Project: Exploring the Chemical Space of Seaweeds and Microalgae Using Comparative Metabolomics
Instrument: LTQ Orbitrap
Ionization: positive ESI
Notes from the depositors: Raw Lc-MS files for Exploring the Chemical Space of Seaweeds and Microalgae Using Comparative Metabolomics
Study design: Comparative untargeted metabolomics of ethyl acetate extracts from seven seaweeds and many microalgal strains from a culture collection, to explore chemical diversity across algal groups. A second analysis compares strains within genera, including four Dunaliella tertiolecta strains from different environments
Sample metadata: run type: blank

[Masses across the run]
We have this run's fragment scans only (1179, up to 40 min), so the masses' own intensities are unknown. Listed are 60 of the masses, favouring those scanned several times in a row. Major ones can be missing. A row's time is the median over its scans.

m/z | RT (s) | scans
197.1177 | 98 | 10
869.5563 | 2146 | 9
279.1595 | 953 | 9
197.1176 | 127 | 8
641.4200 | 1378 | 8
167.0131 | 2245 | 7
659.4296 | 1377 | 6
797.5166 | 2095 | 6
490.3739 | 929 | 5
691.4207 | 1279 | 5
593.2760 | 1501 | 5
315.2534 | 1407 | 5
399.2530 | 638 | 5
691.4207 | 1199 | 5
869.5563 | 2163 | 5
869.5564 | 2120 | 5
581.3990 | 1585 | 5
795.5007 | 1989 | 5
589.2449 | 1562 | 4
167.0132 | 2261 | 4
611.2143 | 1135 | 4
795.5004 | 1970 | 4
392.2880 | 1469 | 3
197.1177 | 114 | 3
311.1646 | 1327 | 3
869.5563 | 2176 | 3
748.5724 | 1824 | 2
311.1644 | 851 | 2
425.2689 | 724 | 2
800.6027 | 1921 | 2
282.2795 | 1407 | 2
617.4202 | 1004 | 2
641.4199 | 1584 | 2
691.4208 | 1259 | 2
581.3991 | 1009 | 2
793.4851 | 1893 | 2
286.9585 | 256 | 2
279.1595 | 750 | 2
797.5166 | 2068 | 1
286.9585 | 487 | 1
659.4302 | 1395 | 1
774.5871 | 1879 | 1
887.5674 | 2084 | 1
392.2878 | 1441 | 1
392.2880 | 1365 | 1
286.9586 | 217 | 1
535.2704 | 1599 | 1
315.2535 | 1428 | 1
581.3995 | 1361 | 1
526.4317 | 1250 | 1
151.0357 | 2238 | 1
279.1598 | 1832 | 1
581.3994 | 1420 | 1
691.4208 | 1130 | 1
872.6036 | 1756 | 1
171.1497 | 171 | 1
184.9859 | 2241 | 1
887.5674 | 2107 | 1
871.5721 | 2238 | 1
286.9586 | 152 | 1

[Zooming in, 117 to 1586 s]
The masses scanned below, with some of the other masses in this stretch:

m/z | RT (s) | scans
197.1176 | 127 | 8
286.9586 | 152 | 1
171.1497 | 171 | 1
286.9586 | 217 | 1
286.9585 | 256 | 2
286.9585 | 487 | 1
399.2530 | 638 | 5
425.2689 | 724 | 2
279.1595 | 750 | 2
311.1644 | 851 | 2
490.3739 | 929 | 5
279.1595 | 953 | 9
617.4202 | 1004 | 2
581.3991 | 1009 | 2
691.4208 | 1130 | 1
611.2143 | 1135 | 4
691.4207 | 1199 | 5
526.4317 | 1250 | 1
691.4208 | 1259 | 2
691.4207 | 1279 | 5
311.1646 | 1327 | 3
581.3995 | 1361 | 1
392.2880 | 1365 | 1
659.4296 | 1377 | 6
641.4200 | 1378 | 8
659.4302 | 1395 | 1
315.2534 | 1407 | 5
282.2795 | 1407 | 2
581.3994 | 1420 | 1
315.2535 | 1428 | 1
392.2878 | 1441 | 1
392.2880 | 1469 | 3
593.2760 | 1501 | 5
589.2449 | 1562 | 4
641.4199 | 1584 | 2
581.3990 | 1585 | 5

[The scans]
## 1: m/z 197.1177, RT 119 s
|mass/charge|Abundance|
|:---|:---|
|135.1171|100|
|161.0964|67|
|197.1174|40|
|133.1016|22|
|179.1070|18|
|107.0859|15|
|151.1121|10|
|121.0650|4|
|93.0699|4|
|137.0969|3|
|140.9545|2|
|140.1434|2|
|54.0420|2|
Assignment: Level 3: C11H16O3 | [M+H]+ | Loliolide or isomer | CC1(C)CC(O)CC2(C)OC(=O)C=C12. Class: Organoheterocyclic compounds / Benzofurans.
Annotated peaks: m/z 93.0699 C7H9+; m/z 107.0859 C8H11+ (loss of C3H6O3); m/z 121.0650 C8H9O+ (loss of C3H8O2); m/z 133.1016 C10H13+ (loss of CH2O2 + H2O); m/z 135.1171 C10H15+ (loss of CH2O3); m/z 137.0969 C9H13O+ (loss of C2H4O2); m/z 151.1121 C10H15O+ (loss of CH2O2); m/z 161.0964 C11H13O+ (loss of 2 H2O); m/z 179.1070 C11H15O2+ (loss of H2O); m/z 197.1174 C11H17O3+ precursor

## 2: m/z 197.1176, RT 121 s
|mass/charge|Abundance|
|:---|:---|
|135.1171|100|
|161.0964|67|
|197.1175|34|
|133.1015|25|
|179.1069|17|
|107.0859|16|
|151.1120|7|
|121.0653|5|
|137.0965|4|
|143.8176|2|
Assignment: Tentative: Loliolide (C11H16O3, [M+H]+), CC1(C)CC(O)CC2(C)OC(=O)C=C12, or a close isomer. Class: Benzofurans.
Annotated peaks: m/z 107.0859 C8H11+ (loss of C3H6O3); m/z 121.0653 C8H9O+ (loss of C3H8O2); m/z 133.1015 C10H13+ (loss of CH2O2 + H2O); m/z 135.1171 C10H15+ (loss of CH2O3); m/z 137.0965 C9H13O+ (loss of C2H4O2); m/z 151.1120 C10H15O+ (loss of CH2O2); m/z 161.0964 C11H13O+ (loss of 2 H2O); m/z 179.1069 C11H15O2+ (loss of H2O); m/z 197.1175 C11H17O3+ precursor

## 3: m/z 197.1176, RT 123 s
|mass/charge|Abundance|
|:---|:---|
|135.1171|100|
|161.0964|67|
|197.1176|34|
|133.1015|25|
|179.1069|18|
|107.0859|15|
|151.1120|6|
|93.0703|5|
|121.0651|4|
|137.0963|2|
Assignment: Level 3: C11H16O3 | [M+H]+ | Loliolide or isomer | C12=CC(=O)OC1(C)CC(O)CC2(C)C. Belongs to Organoheterocyclic compounds > Benzofurans.
Annotated peaks: m/z 93.0703 C7H9+; m/z 107.0859 C8H11+ (loss of C3H6O3); m/z 121.0651 C8H9O+ (loss of C3H8O2); m/z 133.1015 C10H13+ (loss of CH2O2 + H2O); m/z 135.1171 C10H15+ (loss of CH2O3); m/z 137.0963 C9H13O+ (loss of C2H4O2); m/z 151.1120 C10H15O+ (loss of CH2O2); m/z 161.0964 C11H13O+ (loss of 2 H2O); m/z 179.1069 C11H15O2+ (loss of H2O); m/z 197.1176 C11H17O3+ precursor

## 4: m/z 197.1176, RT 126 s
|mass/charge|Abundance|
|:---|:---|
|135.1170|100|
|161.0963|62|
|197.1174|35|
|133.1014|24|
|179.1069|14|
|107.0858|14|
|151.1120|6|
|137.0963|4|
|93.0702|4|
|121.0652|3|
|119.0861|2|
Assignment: Formula C11H16O3, ion [M+H]+. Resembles Loliolide (CC1(C)CC(O)CC2(C)OC(=O)C=C12) but not peak for peak; possibly an isomer. Compound class: Organoheterocyclic compounds / Benzofurans.
Annotated peaks: m/z 93.0702 C7H9+; m/z 107.0858 C8H11+ (loss of C3H6O3); m/z 119.0861 C9H11+ (loss of C2H6O3); m/z 121.0652 C8H9O+ (loss of C3H8O2); m/z 133.1014 C10H13+ (loss of CH2O2 + H2O); m/z 135.1170 C10H15+ (loss of CH2O3); m/z 137.0963 C9H13O+ (loss of C2H4O2); m/z 151.1120 C10H15O+ (loss of CH2O2); m/z 161.0963 C11H13O+ (loss of 2 H2O); m/z 179.1069 C11H15O2+ (loss of H2O); m/z 197.1174 C11H17O3+ precursor

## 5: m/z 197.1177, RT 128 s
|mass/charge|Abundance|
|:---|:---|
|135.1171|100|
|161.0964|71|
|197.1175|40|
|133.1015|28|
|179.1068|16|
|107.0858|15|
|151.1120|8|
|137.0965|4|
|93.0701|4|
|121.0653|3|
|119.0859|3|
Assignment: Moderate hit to Loliolide, CC1(C)CC(O)CC2(C)OC(=O)C=C12; C11H16O3 as [M+H]+. The formula is firmer than the structure. Belongs to Organoheterocyclic compounds / Benzofurans.
Annotated peaks: m/z 93.0701 C7H9+; m/z 107.0858 C8H11+ (loss of C3H6O3); m/z 119.0859 C9H11+ (loss of C2H6O3); m/z 121.0653 C8H9O+ (loss of C3H8O2); m/z 133.1015 C10H13+ (loss of CH2O2 + H2O); m/z 135.1171 C10H15+ (loss of CH2O3); m/z 137.0965 C9H13O+ (loss of C2H4O2); m/z 151.1120 C10H15O+ (loss of CH2O2); m/z 161.0964 C11H13O+ (loss of 2 H2O); m/z 179.1068 C11H15O2+ (loss of H2O); m/z 197.1175 C11H17O3+ precursor

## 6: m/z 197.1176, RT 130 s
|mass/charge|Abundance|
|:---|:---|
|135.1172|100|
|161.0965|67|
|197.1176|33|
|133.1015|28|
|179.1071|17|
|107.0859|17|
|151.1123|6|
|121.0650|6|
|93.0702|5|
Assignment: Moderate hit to Loliolide, CC1(C)CC(O)CC2(C)OC(=O)C=C12; C11H16O3 as [M+H]+. The formula is firmer than the structure. Belongs to Organoheterocyclic compounds > Benzofurans.
Annotated peaks: m/z 93.0702 C7H9+; m/z 107.0859 C8H11+ (loss of C3H6O3); m/z 121.0650 C8H9O+ (loss of C3H8O2); m/z 133.1015 C10H13+ (loss of CH2O2 + H2O); m/z 135.1172 C10H15+ (loss of CH2O3); m/z 151.1123 C10H15O+ (loss of CH2O2); m/z 161.0965 C11H13O+ (loss of 2 H2O); m/z 179.1071 C11H15O2+ (loss of H2O); m/z 197.1176 C11H17O3+ precursor

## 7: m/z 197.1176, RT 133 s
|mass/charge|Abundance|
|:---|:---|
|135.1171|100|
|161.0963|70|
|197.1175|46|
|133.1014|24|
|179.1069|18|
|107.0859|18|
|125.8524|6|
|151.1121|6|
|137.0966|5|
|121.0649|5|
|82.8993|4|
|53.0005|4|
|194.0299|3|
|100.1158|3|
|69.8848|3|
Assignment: Formula C11H16O3, ion [M+H]+. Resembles Loliolide (CC1(C)CC(O)CC2(C)OC(=O)C=C12) but not peak for peak; possibly an isomer. (Benzofurans).
Annotated peaks: m/z 107.0859 C8H11+ (loss of C3H6O3); m/z 121.0649 C8H9O+ (loss of C3H8O2); m/z 133.1014 C10H13+ (loss of CH2O2 + H2O); m/z 135.1171 C10H15+ (loss of CH2O3); m/z 137.0966 C9H13O+ (loss of C2H4O2); m/z 151.1121 C10H15O+ (loss of CH2O2); m/z 161.0963 C11H13O+ (loss of 2 H2O); m/z 179.1069 C11H15O2+ (loss of H2O); m/z 197.1175 C11H17O3+ precursor

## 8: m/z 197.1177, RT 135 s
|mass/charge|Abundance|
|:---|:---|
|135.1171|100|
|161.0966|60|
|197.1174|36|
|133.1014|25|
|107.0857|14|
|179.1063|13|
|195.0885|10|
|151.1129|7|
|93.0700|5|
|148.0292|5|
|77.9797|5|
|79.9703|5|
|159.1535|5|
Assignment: Formula C11H16O3, ion [M+H]+. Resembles Loliolide (CC1(C)CC(O)CC2(C)OC(=O)C=C12) but not peak for peak; possibly an isomer. Compound class: Organoheterocyclic compounds / Benzofurans.
Annotated peaks: m/z 93.0700 C7H9+; m/z 107.0857 C8H11+ (loss of C3H6O3); m/z 133.1014 C10H13+ (loss of CH2O2 + H2O); m/z 135.1171 C10H15+ (loss of CH2O3); m/z 161.0966 C11H13O+ (loss of 2 H2O); m/z 179.1063 C11H15O2+ (loss of H2O); m/z 197.1174 C11H17O3+ precursor

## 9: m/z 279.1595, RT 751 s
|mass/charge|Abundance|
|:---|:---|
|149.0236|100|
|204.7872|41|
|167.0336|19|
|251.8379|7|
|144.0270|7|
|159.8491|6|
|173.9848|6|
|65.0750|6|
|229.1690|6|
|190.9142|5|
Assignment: Ion C16H23O4+, likely [M+H]+ of C16H22O4; structure open. Class: Benzene and substituted derivatives.
Annotated peaks: m/z 149.0236 C8H5O3+; m/z 167.0336 C8H7O4+
Ranked candidates for C16H22O4 [M+H]+: 18% Diisobutyl phthalate, CC(C)COC(=O)c1ccccc1C(=O)OCC(C)C; 5% Octyl hydrogen phthalate, CCCCCCCCOC(=O)c1ccccc1C(=O)O; 5% Dibutyl phthalate, CCCCOC(=O)c1ccccc1C(=O)OCCCC; 72% other

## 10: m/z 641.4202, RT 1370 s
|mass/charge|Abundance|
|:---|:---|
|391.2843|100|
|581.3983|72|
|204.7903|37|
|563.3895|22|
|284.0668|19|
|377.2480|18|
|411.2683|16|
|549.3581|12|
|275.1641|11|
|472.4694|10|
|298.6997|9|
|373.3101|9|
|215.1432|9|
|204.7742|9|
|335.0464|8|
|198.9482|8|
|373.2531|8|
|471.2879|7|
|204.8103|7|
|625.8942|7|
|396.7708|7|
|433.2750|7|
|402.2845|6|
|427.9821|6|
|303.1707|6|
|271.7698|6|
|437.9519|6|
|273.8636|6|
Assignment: The ion is C42H57O5+. Class: Prenol lipids.
Annotated peaks: m/z 215.1432 C15H19O+; m/z 275.1641 C17H23O3+; m/z 373.2531 C27H33O+; m/z 373.3101 C25H41O2+; m/z 377.2480 C26H33O2+; m/z 391.2843 C24H39O4+; m/z 411.2683 C30H35O+; m/z 471.2879 C32H39O3+; m/z 549.3581 C35H49O5+ (loss of C7H8); m/z 563.3895 C40H51O2+ (loss of C2H6O3); m/z 581.3983 C40H53O3+ (loss of C2H4O2)
Ranked candidates for C42H58O6 [M+H-H2O]+: 29% Fucoxanthin, CC(=O)OC1CC(C)(C)C(=C=CC(C)=CC=CC(C)=CC=CC=C(C)C=CC=C(C)C(=O)CC23OC2(C)CC(O)CC3(C)C)C(C)(O)C1; 71% other

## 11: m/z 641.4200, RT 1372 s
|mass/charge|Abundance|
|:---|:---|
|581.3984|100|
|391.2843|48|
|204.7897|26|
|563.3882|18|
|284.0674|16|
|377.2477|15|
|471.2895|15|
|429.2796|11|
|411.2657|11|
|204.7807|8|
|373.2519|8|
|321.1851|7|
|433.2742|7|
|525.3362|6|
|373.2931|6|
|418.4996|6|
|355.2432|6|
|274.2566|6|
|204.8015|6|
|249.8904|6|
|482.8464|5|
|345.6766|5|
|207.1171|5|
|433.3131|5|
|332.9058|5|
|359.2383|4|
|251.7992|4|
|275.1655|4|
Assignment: The ion is C42H57O5+. Class: Prenol lipids.
Annotated peaks: m/z 207.1171 C16H15+; m/z 321.1851 C22H25O2+; m/z 373.2519 C27H33O+; m/z 377.2477 C26H33O2+; m/z 391.2843 C24H39O4+; m/z 429.2796 C30H37O2+; m/z 433.2742 C29H37O3+; m/z 471.2895 C32H39O3+; m/z 525.3362 C36H45O3+; m/z 563.3882 C40H51O2+ (loss of C2H6O3); m/z 581.3984 C40H53O3+ (loss of C2H4O2)
Ranked candidates for C42H58O6 [M+H-H2O]+: 29% Fucoxanthin, CC(=O)OC1CC(C)(C)C(=C=CC(C)=CC=CC(C)=CC=CC=C(C)C=CC=C(C)C(=O)CC23OC2(C)CC(O)CC3(C)C)C(C)(O)C1; 71% other

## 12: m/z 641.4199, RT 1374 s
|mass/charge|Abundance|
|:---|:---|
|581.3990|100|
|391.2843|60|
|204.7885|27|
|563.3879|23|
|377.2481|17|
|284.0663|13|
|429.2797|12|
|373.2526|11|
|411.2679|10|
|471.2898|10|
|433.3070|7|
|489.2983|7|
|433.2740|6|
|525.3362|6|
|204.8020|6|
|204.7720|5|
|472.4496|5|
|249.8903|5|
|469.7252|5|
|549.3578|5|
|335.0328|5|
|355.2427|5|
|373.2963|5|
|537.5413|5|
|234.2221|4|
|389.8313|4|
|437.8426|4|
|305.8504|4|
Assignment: The ion is C42H57O5+. Class: Prenol lipids.
Annotated peaks: m/z 355.2427 C27H31+; m/z 373.2526 C27H33O+; m/z 377.2481 C26H33O2+; m/z 391.2843 C24H39O4+; m/z 411.2679 C30H35O+; m/z 429.2797 C30H37O2+; m/z 433.2740 C29H37O3+; m/z 471.2898 C32H39O3+; m/z 525.3362 C36H45O3+; m/z 549.3578 C35H49O5+ (loss of C7H8); m/z 563.3879 C40H51O2+ (loss of C2H6O3); m/z 581.3990 C40H53O3+ (loss of C2H4O2)
Ranked candidates for C42H58O6 [M+H-H2O]+: 29% Fucoxanthin, CC(=O)OC1CC(C)(C)C(=C=CC(C)=CC=CC(C)=CC=CC=C(C)C=CC=C(C)C(=O)CC23OC2(C)CC(O)CC3(C)C)C(C)(O)C1; 71% other

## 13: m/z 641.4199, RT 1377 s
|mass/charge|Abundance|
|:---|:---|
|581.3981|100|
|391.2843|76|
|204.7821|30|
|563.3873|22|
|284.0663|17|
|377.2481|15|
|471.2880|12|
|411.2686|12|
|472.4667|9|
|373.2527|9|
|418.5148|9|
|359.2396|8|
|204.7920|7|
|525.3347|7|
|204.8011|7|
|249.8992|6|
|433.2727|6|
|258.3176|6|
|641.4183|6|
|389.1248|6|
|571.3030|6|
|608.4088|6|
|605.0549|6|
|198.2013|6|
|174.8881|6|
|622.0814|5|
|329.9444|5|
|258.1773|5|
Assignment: The ion is C42H57O5+. Class: Prenol lipids.
Annotated peaks: m/z 373.2527 C27H33O+; m/z 377.2481 C26H33O2+; m/z 391.2843 C24H39O4+; m/z 411.2686 C30H35O+; m/z 433.2727 C29H37O3+; m/z 471.2880 C32H39O3+; m/z 525.3347 C36H45O3+; m/z 563.3873 C40H51O2+ (loss of C2H6O3); m/z 581.3981 C40H53O3+ (loss of C2H4O2); m/z 641.4183 C42H57O5+ precursor
Ranked candidates for C42H58O6 [M+H-H2O]+: 29% Fucoxanthin, CC(=O)OC1CC(C)(C)C(=C=CC(C)=CC=CC(C)=CC=CC=C(C)C=CC=C(C)C(=O)CC23OC2(C)CC(O)CC3(C)C)C(C)(O)C1; 71% other

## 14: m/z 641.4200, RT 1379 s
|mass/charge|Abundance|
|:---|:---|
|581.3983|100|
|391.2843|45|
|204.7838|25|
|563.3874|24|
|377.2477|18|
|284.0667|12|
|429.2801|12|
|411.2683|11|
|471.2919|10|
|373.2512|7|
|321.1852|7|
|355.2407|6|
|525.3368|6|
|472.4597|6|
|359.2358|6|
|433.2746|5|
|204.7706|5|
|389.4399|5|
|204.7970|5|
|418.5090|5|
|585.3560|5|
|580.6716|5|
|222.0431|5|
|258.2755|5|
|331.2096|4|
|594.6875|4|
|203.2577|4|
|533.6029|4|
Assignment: The ion is C42H57O5+. Class: Prenol lipids.
Annotated peaks: m/z 321.1852 C22H25O2+; m/z 359.2358 C26H31O+; m/z 377.2477 C26H33O2+; m/z 391.2843 C24H39O4+; m/z 411.2683 C30H35O+; m/z 433.2746 C29H37O3+; m/z 525.3368 C36H45O3+; m/z 563.3874 C40H51O2+ (loss of C2H6O3); m/z 581.3983 C40H53O3+ (loss of C2H4O2); m/z 585.3560 C38H49O5+ (loss of C4H8)
Ranked candidates for C42H58O6 [M+H-H2O]+: 29% Fucoxanthin, CC(=O)OC1CC(C)(C)C(=C=CC(C)=CC=CC(C)=CC=CC=C(C)C=CC=C(C)C(=O)CC23OC2(C)CC(O)CC3(C)C)C(C)(O)C1; 71% other

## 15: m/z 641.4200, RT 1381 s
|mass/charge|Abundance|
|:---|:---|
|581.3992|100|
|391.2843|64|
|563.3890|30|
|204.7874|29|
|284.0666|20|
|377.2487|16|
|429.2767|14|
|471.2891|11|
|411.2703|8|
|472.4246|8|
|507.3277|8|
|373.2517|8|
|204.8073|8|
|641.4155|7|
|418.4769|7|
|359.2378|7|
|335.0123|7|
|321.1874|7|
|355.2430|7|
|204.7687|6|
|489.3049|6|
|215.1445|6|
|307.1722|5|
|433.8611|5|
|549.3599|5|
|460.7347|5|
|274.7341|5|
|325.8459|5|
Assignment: The ion is C42H57O5+. Class: Prenol lipids.
Annotated peaks: m/z 355.2430 C27H31+; m/z 359.2378 C26H31O+; m/z 373.2517 C27H33O+; m/z 391.2843 C24H39O4+; m/z 471.2891 C32H39O3+; m/z 563.3890 C40H51O2+ (loss of C2H6O3); m/z 581.3992 C40H53O3+ (loss of C2H4O2); m/z 641.4155 C42H57O5+ precursor
Ranked candidates for C42H58O6 [M+H-H2O]+: 29% Fucoxanthin, CC(=O)OC1CC(C)(C)C(=C=CC(C)=CC=CC(C)=CC=CC=C(C)C=CC=C(C)C(=O)CC23OC2(C)CC(O)CC3(C)C)C(C)(O)C1; 71% other

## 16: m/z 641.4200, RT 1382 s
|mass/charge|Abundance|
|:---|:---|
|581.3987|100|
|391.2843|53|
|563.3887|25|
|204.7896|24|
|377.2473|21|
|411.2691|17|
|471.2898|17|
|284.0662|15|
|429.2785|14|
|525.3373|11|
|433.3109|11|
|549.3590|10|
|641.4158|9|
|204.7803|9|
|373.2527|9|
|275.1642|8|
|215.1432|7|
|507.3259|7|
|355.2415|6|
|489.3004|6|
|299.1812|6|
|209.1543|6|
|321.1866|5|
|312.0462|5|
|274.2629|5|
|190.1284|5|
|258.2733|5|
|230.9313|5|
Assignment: The ion is C42H57O5+. Class: Prenol lipids.
Annotated peaks: m/z 209.1543 C13H21O2+; m/z 215.1432 C15H19O+; m/z 275.1642 C17H23O3+; m/z 355.2415 C27H31+; m/z 373.2527 C27H33O+; m/z 377.2473 C26H33O2+; m/z 391.2843 C24H39O4+; m/z 411.2691 C30H35O+; m/z 429.2785 C30H37O2+; m/z 433.3109 C30H41O2+; m/z 471.2898 C32H39O3+; m/z 489.3004 C32H41O4+; m/z 507.3259 C36H43O2+; m/z 525.3373 C36H45O3+; m/z 549.3590 C35H49O5+ (loss of C7H8); m/z 563.3887 C40H51O2+ (loss of C2H6O3); m/z 581.3987 C40H53O3+ (loss of C2H4O2); m/z 641.4158 C42H57O5+ precursor
Ranked candidates for C42H58O6 [M+H-H2O]+: 29% Fucoxanthin, CC(=O)OC1CC(C)(C)C(=C=CC(C)=CC=CC(C)=CC=CC=C(C)C=CC=C(C)C(=O)CC23OC2(C)CC(O)CC3(C)C)C(C)(O)C1; 71% other

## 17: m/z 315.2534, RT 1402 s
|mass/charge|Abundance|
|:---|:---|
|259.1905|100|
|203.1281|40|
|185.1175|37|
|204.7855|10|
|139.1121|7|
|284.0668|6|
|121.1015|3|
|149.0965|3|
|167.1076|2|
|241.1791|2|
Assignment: Putatively Dibutyl sebacate (C18H34O4, [M+H]+): C(CCCCCCCC(=O)OCCCC)C(=O)OCCCC. Class: Fatty Acyls.
Annotated peaks: m/z 121.1015 C9H13+; m/z 139.1121 C9H15O+; m/z 149.0965 C10H13O+; m/z 167.1076 C10H15O2+; m/z 185.1175 C10H17O3+; m/z 203.1281 C10H19O4+; m/z 241.1791 C14H25O3+ (loss of C4H10O); m/z 259.1905 C14H27O4+ (loss of C4H8)

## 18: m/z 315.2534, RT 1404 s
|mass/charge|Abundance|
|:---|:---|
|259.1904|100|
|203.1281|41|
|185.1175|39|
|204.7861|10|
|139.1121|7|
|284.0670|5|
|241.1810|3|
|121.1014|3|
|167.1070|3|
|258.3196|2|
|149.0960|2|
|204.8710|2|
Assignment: [M+H]+, C18H34O4, CCCCOC(=O)CCCCCCCCC(=O)OCCCC, Dibutyl sebacate [level 2]. Belongs to Lipids and lipid-like molecules > Fatty Acyls.
Annotated peaks: m/z 121.1014 C9H13+; m/z 139.1121 C9H15O+; m/z 149.0960 C10H13O+; m/z 167.1070 C10H15O2+; m/z 185.1175 C10H17O3+; m/z 203.1281 C10H19O4+; m/z 259.1904 C14H27O4+ (loss of C4H8)

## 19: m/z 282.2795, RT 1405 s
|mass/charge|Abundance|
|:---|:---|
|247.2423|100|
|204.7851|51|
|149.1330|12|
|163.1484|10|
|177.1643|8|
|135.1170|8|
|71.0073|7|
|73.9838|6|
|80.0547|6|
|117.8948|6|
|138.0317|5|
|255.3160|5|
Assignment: The ion is C18H36NO+.
Annotated peaks: m/z 135.1170 C10H15+; m/z 149.1330 C11H17+; m/z 247.2423 C18H31+ (loss of H2O + NH3)

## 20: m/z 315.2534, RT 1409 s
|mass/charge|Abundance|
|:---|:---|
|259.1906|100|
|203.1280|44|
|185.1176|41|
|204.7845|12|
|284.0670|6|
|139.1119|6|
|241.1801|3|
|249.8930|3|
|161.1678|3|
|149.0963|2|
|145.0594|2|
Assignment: Tentative: Dibutyl sebacate (C18H34O4, [M+H]+), CCCCOC(=O)CCCCCCCCC(=O)OCCCC, or a close isomer. Belongs to Lipids and lipid-like molecules > Fatty Acyls.
Annotated peaks: m/z 139.1119 C9H15O+; m/z 149.0963 C10H13O+; m/z 185.1176 C10H17O3+; m/z 203.1280 C10H19O4+; m/z 241.1801 C14H25O3+ (loss of C4H10O); m/z 259.1906 C14H27O4+ (loss of C4H8)

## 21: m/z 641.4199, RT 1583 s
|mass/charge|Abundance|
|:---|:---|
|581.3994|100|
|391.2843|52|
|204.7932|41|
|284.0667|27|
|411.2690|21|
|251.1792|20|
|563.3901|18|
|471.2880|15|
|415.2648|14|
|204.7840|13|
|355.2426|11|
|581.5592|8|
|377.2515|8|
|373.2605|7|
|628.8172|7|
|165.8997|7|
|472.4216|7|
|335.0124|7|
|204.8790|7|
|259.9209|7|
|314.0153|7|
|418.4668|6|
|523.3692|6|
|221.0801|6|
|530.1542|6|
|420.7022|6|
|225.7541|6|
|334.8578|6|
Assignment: The ion is C42H57O5+. Class: Prenol lipids.
Annotated peaks: m/z 221.0801 C12H13O4+; m/z 251.1792 C19H23+; m/z 355.2426 C27H31+; m/z 391.2843 C24H39O4+; m/z 411.2690 C30H35O+; m/z 471.2880 C32H39O3+; m/z 581.3994 C40H53O3+ (loss of C2H4O2)
Ranked candidates for C42H58O6 [M+H-H2O]+: 29% Fucoxanthin, CC(=O)OC1CC(C)(C)C(=C=CC(C)=CC=CC(C)=CC=CC=C(C)C=CC=C(C)C(=O)CC23OC2(C)CC(O)CC3(C)C)C(C)(O)C1; 71% other

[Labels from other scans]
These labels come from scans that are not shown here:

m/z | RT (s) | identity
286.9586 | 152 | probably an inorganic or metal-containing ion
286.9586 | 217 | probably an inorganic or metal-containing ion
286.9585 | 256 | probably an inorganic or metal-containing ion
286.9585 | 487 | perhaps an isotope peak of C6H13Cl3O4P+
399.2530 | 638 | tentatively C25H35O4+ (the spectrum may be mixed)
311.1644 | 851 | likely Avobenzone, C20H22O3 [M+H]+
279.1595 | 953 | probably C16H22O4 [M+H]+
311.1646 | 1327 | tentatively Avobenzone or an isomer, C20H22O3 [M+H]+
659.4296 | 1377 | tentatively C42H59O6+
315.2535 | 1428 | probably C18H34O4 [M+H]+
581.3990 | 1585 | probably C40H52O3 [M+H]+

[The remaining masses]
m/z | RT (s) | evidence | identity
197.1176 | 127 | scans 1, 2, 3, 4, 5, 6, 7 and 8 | tentatively Loliolide or an isomer, C11H16O3 [M+H]+
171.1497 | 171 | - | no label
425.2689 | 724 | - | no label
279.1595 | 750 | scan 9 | probably C16H22O4 [M+H]+
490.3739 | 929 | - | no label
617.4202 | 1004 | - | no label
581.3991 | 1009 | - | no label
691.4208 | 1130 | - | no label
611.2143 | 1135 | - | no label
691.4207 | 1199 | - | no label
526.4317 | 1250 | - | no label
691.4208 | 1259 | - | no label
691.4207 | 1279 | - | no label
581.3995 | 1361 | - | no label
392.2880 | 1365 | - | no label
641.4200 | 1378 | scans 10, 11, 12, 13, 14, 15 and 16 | C42H57O5+
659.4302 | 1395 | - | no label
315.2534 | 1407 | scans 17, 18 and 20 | putatively Dibutyl sebacate, C18H34O4 [M+H]+, usually a lab contaminant
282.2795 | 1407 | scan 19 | C18H36NO+
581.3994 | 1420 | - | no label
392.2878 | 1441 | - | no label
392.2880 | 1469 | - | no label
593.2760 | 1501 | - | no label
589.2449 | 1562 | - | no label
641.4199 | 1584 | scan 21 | C42H57O5+